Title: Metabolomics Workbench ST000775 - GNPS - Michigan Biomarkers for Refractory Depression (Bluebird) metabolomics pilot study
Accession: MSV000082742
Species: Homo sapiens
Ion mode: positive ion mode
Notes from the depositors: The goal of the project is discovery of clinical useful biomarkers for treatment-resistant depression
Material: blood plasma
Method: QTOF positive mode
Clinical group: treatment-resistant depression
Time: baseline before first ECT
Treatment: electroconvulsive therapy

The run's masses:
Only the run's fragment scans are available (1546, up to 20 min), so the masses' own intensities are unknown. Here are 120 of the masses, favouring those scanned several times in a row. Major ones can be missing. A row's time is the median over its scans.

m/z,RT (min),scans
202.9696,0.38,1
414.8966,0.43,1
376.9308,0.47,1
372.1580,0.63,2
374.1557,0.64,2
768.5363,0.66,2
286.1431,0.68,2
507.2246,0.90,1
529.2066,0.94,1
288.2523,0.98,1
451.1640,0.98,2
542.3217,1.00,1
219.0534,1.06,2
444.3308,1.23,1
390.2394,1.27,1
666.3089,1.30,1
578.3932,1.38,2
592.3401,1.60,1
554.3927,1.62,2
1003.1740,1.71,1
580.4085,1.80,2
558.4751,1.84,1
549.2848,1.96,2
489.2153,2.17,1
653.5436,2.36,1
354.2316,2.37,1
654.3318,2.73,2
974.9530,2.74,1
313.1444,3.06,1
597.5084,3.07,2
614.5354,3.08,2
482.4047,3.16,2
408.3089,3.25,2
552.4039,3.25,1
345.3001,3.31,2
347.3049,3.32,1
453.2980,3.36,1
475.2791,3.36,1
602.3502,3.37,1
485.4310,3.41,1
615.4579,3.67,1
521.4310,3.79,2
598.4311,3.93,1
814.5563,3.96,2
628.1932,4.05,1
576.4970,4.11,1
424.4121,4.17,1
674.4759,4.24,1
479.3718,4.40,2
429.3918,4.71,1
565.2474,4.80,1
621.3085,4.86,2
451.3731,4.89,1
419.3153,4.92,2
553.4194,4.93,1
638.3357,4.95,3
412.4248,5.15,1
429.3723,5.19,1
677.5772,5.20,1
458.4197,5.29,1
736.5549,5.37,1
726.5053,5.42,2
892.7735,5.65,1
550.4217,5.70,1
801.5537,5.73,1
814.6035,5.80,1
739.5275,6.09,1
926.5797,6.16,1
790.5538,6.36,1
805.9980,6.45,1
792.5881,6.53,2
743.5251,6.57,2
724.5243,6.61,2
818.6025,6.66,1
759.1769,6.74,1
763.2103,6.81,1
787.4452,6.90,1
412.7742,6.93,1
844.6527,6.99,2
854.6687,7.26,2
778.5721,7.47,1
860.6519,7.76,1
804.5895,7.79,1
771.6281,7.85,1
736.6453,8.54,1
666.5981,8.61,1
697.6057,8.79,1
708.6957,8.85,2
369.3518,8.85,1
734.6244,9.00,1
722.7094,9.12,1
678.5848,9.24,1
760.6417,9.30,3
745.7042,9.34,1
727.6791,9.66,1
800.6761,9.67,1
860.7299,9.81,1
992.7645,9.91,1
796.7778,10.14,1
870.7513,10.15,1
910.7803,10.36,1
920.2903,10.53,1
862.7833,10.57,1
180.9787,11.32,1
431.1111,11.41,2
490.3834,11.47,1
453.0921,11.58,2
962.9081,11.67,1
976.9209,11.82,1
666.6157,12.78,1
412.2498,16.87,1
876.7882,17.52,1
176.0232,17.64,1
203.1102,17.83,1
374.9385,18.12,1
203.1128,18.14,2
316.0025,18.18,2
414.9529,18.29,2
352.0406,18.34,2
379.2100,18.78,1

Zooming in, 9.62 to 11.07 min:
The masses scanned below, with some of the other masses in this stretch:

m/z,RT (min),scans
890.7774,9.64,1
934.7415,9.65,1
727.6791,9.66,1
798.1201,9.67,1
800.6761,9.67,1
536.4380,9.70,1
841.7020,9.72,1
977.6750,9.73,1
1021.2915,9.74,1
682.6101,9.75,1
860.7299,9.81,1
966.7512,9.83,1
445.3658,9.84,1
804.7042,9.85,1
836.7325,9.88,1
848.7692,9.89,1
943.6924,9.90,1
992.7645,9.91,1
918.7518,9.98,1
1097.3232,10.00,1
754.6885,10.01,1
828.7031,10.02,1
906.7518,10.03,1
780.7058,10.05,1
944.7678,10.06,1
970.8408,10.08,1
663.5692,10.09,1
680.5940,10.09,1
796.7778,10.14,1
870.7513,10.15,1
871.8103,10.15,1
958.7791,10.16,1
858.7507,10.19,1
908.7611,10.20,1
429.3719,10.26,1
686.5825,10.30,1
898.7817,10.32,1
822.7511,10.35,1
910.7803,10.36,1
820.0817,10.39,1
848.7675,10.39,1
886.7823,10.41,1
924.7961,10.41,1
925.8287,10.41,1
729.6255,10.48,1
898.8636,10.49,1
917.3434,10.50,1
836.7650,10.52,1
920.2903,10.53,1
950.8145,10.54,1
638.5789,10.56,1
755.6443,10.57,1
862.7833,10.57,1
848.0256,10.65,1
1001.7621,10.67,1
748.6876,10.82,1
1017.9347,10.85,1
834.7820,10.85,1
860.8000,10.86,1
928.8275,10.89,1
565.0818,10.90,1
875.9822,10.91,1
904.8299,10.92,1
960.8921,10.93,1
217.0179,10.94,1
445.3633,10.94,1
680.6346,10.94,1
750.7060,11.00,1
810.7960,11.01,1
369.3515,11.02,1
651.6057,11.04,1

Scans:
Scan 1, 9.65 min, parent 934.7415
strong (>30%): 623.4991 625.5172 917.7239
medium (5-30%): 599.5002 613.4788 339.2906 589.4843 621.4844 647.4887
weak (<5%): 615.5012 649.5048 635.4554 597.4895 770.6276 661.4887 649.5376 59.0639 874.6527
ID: Neutral losses: NH3 to 917.7239. Assigned product ions: 917.7239 C59H97O7+, 625.5172 C41H69O4+, 621.4844 C41H65O4+, 599.5002 C39H67O4+, 589.4843 C37H65O5+, 339.2906 C21H39O3+. Tentative composition C59H100NO7+.

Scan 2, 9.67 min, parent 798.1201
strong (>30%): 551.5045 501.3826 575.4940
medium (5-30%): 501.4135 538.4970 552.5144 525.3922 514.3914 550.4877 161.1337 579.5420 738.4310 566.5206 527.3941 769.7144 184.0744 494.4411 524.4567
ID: Low-mass fragments fit 161.1337 C12H17+.

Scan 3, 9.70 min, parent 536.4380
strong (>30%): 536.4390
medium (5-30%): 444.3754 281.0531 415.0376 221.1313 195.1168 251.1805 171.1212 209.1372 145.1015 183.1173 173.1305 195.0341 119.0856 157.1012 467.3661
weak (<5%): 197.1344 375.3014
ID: Low-mass fragments fit 157.1012 C12H13+, 145.1015 C11H13+, 119.0856 C9H11+.

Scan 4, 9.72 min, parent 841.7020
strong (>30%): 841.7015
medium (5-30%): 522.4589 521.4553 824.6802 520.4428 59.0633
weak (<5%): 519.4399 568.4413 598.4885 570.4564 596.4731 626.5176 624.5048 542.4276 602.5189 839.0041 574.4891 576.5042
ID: Neutral losses: NH3 to 824.6802. Tentative composition C53H94NO6+. What was isolated is the M+1 isotope of that ion. Confidence 0.77.

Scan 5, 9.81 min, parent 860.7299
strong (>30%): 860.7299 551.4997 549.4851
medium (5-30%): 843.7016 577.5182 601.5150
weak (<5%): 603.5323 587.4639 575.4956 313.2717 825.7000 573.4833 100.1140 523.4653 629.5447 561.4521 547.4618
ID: Assigned ions: 577.5182 C37H69O4+, 549.4851 C35H65O4+. Ion C53H98NO7+, likely [M+NH4]+ of C53H94O7; structure open.

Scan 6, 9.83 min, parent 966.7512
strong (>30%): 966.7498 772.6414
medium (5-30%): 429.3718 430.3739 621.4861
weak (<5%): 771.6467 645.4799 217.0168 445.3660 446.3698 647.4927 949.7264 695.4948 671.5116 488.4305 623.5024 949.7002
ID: Tentative composition C63H100NO6+. This scan alone may not settle the call. Confidence 0.79.

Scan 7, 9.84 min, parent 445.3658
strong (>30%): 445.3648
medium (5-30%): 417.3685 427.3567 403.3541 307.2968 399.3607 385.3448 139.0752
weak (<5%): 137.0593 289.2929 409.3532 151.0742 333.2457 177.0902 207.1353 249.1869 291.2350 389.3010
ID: Neutral losses: H2O to 427.3567, CH2O2 to 399.3607, C2H4O2 to 385.3448. The ion is C29H49O3+. This scan alone may not settle the call.

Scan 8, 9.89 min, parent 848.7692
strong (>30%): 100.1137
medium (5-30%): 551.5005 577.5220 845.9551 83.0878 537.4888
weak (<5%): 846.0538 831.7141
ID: Assigned ions: 577.5220 C37H69O4+, 551.5005 C35H67O4+, 537.4888 C34H65O4+. The ion is C53H102NO6+.

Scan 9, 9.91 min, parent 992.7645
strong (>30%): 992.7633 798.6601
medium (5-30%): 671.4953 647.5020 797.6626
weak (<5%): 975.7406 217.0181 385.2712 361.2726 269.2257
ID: Fragment formulas: 975.7406 C65H99O6+, 647.5020 C43H67O4+. Tentative composition C65H102NO6+. Confidence 0.81.

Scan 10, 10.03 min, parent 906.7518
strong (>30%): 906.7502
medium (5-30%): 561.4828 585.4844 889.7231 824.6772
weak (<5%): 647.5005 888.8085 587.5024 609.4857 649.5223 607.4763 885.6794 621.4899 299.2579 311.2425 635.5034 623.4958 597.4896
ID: Assigned ions: 889.7231 C58H97O6+, 824.6772 C52H90NO6+, 647.5005 C43H67O4+, 585.4844 C38H65O4+. The ion is C58H100NO6+. Confidence 0.99.

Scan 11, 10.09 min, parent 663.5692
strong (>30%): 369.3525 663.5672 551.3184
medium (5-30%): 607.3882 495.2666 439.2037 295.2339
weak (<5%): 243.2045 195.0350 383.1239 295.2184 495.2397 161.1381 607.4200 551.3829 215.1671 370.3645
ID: Ion C45H75O3+, likely [M+H]+ of C45H74O3; structure open. Confidence 0.72. Class: Steroids and steroid derivatives.

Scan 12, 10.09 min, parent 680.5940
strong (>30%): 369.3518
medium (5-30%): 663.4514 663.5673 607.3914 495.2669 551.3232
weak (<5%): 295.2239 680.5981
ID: Comes out with scan 11, and the two masses fit one molecule, C45H74O3, as [M+H]+ there and [M+NH4]+ here. So this ion is probably C45H78NO3+.

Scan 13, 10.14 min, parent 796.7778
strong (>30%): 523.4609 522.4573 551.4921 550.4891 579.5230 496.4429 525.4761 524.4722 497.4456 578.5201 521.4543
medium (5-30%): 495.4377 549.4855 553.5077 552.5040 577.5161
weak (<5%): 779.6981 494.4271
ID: Tentative composition C50H102NO5+. Much of the strong signal is not assigned to this ion.

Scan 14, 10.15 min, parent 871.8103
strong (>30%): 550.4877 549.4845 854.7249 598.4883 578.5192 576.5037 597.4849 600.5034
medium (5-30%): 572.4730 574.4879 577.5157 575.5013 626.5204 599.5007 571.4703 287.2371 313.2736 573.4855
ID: Fragments: 577.5157 C37H69O4+, 575.5013 C37H67O4+, 573.4855 C37H65O4+, 549.4845 C35H65O4+, 313.2736 C19H37O3+, 287.2371 C20H31O+. Tentative composition C57H107O5+. Much of the strong signal is not assigned to this ion.

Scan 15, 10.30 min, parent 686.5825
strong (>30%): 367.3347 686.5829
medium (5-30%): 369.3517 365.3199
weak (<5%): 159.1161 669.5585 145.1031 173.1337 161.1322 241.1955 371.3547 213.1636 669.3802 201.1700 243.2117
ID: Fragments: 369.3517 C27H45+, 367.3347 C27H43+, 365.3199 C27H41+. Ion C47H76NO2+, likely [M+NH4]+ of C47H72O2; structure open. Confidence 0.96.
Chance of each structure for C47H72O2 [M+NH4]+:
- CC(C=CC1=C(C)CCCC1(C)C)=CC=CC(C)=CC(=O)OC1CCC2(C)C(=CCC3C4CC(C(C)CCCC(C)C)CC4(C)CCC32)C1 (0.13)
- CC(C=CC1=C(C)CCCC1(C)C)=CC=CC(C)=CC(=O)OC1CCC2(C)C(=CCC3C2CCC2(C)C(C(C)CCCC(C)C)CCC32)C1 (0.08)
- not listed (0.79)

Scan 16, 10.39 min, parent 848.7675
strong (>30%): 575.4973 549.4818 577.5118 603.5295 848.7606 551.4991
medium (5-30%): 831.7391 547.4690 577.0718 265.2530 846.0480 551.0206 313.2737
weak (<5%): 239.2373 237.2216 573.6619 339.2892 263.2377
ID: Tentative composition C53H102NO6+. Another ion of the same compound would help confirm this.

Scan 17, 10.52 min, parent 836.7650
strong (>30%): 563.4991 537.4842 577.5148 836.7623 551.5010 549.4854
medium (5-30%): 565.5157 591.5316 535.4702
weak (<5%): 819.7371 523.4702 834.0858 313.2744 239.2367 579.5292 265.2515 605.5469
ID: Fragment formulas: 591.5316 C38H71O4+, 565.5157 C36H69O4+, 551.5010 C35H67O4+, 549.4854 C35H65O4+, 535.4702 C34H63O4+, 523.4702 C33H63O4+. Level 3: TG 49:1 | C52H98O6 | [M+NH4]+.

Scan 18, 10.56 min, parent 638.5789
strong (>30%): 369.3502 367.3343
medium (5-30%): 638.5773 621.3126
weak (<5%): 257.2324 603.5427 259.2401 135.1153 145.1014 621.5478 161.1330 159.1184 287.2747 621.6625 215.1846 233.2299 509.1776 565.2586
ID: Peaks explained: 369.3502 C27H45+, 367.3343 C27H43+. Probably CE 16:2, C43H72O2, as [M+NH4]+. Confidence 0.70.

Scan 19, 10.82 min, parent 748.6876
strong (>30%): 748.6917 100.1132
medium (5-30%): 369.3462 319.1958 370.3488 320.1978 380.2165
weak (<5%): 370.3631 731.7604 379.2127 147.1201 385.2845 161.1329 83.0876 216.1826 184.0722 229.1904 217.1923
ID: Tentative composition C51H90NO2+.

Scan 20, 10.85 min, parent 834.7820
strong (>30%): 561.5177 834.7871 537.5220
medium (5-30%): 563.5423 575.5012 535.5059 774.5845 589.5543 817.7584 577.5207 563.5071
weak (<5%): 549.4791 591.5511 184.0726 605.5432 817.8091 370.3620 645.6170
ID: Neutral losses: NH3 to 817.7584. Fragment formulas: 563.5423 C37H71O3+, 537.5220 C35H69O3+, 535.5059 C35H67O3+. The ion is C53H104NO5+.

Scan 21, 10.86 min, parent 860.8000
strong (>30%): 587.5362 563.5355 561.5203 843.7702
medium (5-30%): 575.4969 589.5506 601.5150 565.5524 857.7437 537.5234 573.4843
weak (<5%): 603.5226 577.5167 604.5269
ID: Tentative composition C55H106NO5+. Another ion of the same compound would help confirm this.

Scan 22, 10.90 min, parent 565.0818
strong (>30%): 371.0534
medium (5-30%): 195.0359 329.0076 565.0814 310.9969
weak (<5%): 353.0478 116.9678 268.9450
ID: Formula candidates: C27H22N2O8PS+ 0.13.

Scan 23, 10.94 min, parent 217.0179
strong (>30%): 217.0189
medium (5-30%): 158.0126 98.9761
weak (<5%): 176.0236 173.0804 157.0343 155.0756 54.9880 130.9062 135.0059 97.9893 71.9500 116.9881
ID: Probably not a sample metabolite as such: iron adduct ion, FeC10H11NO+. Confidence 0.55.

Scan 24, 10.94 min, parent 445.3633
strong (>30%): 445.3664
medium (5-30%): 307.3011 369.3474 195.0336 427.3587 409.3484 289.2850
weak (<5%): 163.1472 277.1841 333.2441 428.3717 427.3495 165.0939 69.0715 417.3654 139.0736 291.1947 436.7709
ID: Tentative composition C29H49O3+. This spectrum alone may not be enough to confirm it.

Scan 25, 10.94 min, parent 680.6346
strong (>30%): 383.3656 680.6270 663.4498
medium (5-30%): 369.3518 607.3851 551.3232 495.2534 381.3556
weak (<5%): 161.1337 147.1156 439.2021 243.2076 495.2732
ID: Likely SE 28:1/18:2, CCCCCC=CCC=CCCCCCCCC(=O)OC1CCC2(C)C(=CCC3C2CCC2(C)C(C(C)CCC(C)C(C)C)CCC32)C1 or a close isomer (C46H78O2, [M+NH4]+). Confidence 0.81.
Chance of each structure for C46H78O2 [M+NH4]+:
- SE 28:1/18:2, CCCCCC=CCC=CCCCCCCCC(=O)OC1CCC2(C)C(=CCC3C2CCC2(C)C(C(C)CCC(C)C(C)C)CCC32)C1 (0.45)
- CCCCCC=CCC=CCCCCCCCC(=O)OC1CCC2(C)C(=CCC3(C)C2CCC2(C)C(C(C)CCCC(C)C)CCC23)C1 (0.12)
- CCCCCC=CCC=CCCCCCCCC(=O)OC1CCC2(C)C(=CCC3C2CCC2(C)C(C(C)CCCCC(C)C)CCC32)C1 (0.04)
- not listed (0.39)

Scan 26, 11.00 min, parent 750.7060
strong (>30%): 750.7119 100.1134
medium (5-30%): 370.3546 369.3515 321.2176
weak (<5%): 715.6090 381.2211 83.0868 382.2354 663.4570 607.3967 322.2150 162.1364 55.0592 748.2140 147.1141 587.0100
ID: Low-mass fragments fit 100.1134 C6H14N+, 83.0868 C6H11+. Formula candidates: C46H92N3O4+ 0.40.

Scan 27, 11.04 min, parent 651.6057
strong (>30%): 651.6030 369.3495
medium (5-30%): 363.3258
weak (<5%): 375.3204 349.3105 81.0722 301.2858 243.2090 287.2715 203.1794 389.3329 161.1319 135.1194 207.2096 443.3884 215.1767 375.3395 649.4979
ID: A weak lead: CE 18:1, C45H78O2, [M+H]+. Confidence 0.60.

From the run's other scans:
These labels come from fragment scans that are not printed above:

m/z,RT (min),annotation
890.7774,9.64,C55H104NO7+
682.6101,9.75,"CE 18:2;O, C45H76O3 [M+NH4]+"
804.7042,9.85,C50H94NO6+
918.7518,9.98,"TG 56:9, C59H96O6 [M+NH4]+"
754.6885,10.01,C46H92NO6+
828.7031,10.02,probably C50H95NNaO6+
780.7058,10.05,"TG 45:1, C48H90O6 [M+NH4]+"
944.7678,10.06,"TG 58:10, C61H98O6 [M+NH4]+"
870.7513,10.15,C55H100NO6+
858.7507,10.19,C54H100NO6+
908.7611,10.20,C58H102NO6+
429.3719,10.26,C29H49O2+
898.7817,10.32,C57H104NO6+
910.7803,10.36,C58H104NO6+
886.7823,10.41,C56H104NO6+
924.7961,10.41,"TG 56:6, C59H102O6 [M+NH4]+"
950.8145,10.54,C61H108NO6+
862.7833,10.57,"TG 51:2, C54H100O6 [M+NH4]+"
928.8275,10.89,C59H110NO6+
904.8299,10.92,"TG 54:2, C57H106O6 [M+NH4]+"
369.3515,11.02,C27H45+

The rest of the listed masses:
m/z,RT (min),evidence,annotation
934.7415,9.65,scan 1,tentatively C59H100NO7+
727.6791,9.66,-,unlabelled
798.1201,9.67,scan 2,unlabelled
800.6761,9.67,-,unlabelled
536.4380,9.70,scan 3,unlabelled
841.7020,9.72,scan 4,perhaps an isotope peak of C53H94NO6+
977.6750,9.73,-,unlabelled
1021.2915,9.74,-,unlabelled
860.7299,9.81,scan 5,probably C53H94O7 [M+NH4]+
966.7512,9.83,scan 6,tentatively C63H100NO6+
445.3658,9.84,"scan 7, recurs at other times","probably C29H49O3+ (perhaps background, or a peak's tail)"
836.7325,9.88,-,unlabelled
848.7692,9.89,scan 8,probably C53H102NO6+
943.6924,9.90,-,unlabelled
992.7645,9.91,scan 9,tentatively C65H102NO6+
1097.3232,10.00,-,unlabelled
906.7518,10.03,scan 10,C58H100NO6+
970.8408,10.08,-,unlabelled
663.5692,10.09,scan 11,probably C45H74O3 [M+H]+
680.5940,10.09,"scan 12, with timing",probably [M+NH4]+ of the molecule that gives 663.5692 (C45H74O3)
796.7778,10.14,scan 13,tentatively C50H102NO5+ (the spectrum may be mixed)
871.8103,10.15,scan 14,tentatively C57H107O5+ (the spectrum may be mixed)
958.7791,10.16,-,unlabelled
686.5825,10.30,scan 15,probably C47H72O2 [M+NH4]+
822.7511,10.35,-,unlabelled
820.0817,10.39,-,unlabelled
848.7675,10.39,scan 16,tentatively C53H102NO6+
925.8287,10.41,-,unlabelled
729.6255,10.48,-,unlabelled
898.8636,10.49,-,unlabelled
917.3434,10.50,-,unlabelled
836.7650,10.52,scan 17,"TG 49:1, C52H98O6 [M+NH4]+"
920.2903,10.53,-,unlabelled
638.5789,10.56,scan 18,"likely CE 16:2, C43H72O2 [M+NH4]+"
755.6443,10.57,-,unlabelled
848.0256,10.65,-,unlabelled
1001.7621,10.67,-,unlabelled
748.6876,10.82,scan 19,tentatively C51H90NO2+
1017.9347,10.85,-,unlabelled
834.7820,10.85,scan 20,probably C53H104NO5+
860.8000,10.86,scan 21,tentatively C55H106NO5+
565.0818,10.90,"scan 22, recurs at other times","unlabelled (perhaps background, or a peak's tail)"
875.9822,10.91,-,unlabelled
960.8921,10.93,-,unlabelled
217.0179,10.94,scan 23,probably an iron adduct ion
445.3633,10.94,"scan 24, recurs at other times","tentatively C29H49O3+ (perhaps background, or a peak's tail)"
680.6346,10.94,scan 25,"likely SE 28:1/18:2 or an isomer, C46H78O2 [M+NH4]+"
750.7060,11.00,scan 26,unlabelled
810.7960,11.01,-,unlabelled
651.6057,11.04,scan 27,"tentatively CE 18:1, C45H78O2 [M+H]+"

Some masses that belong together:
- At 10.09 min, 2 masses probably come from one molecule, C45H74O3: 663.5692 [M+H]+ and 680.5940 [M+NH4]+.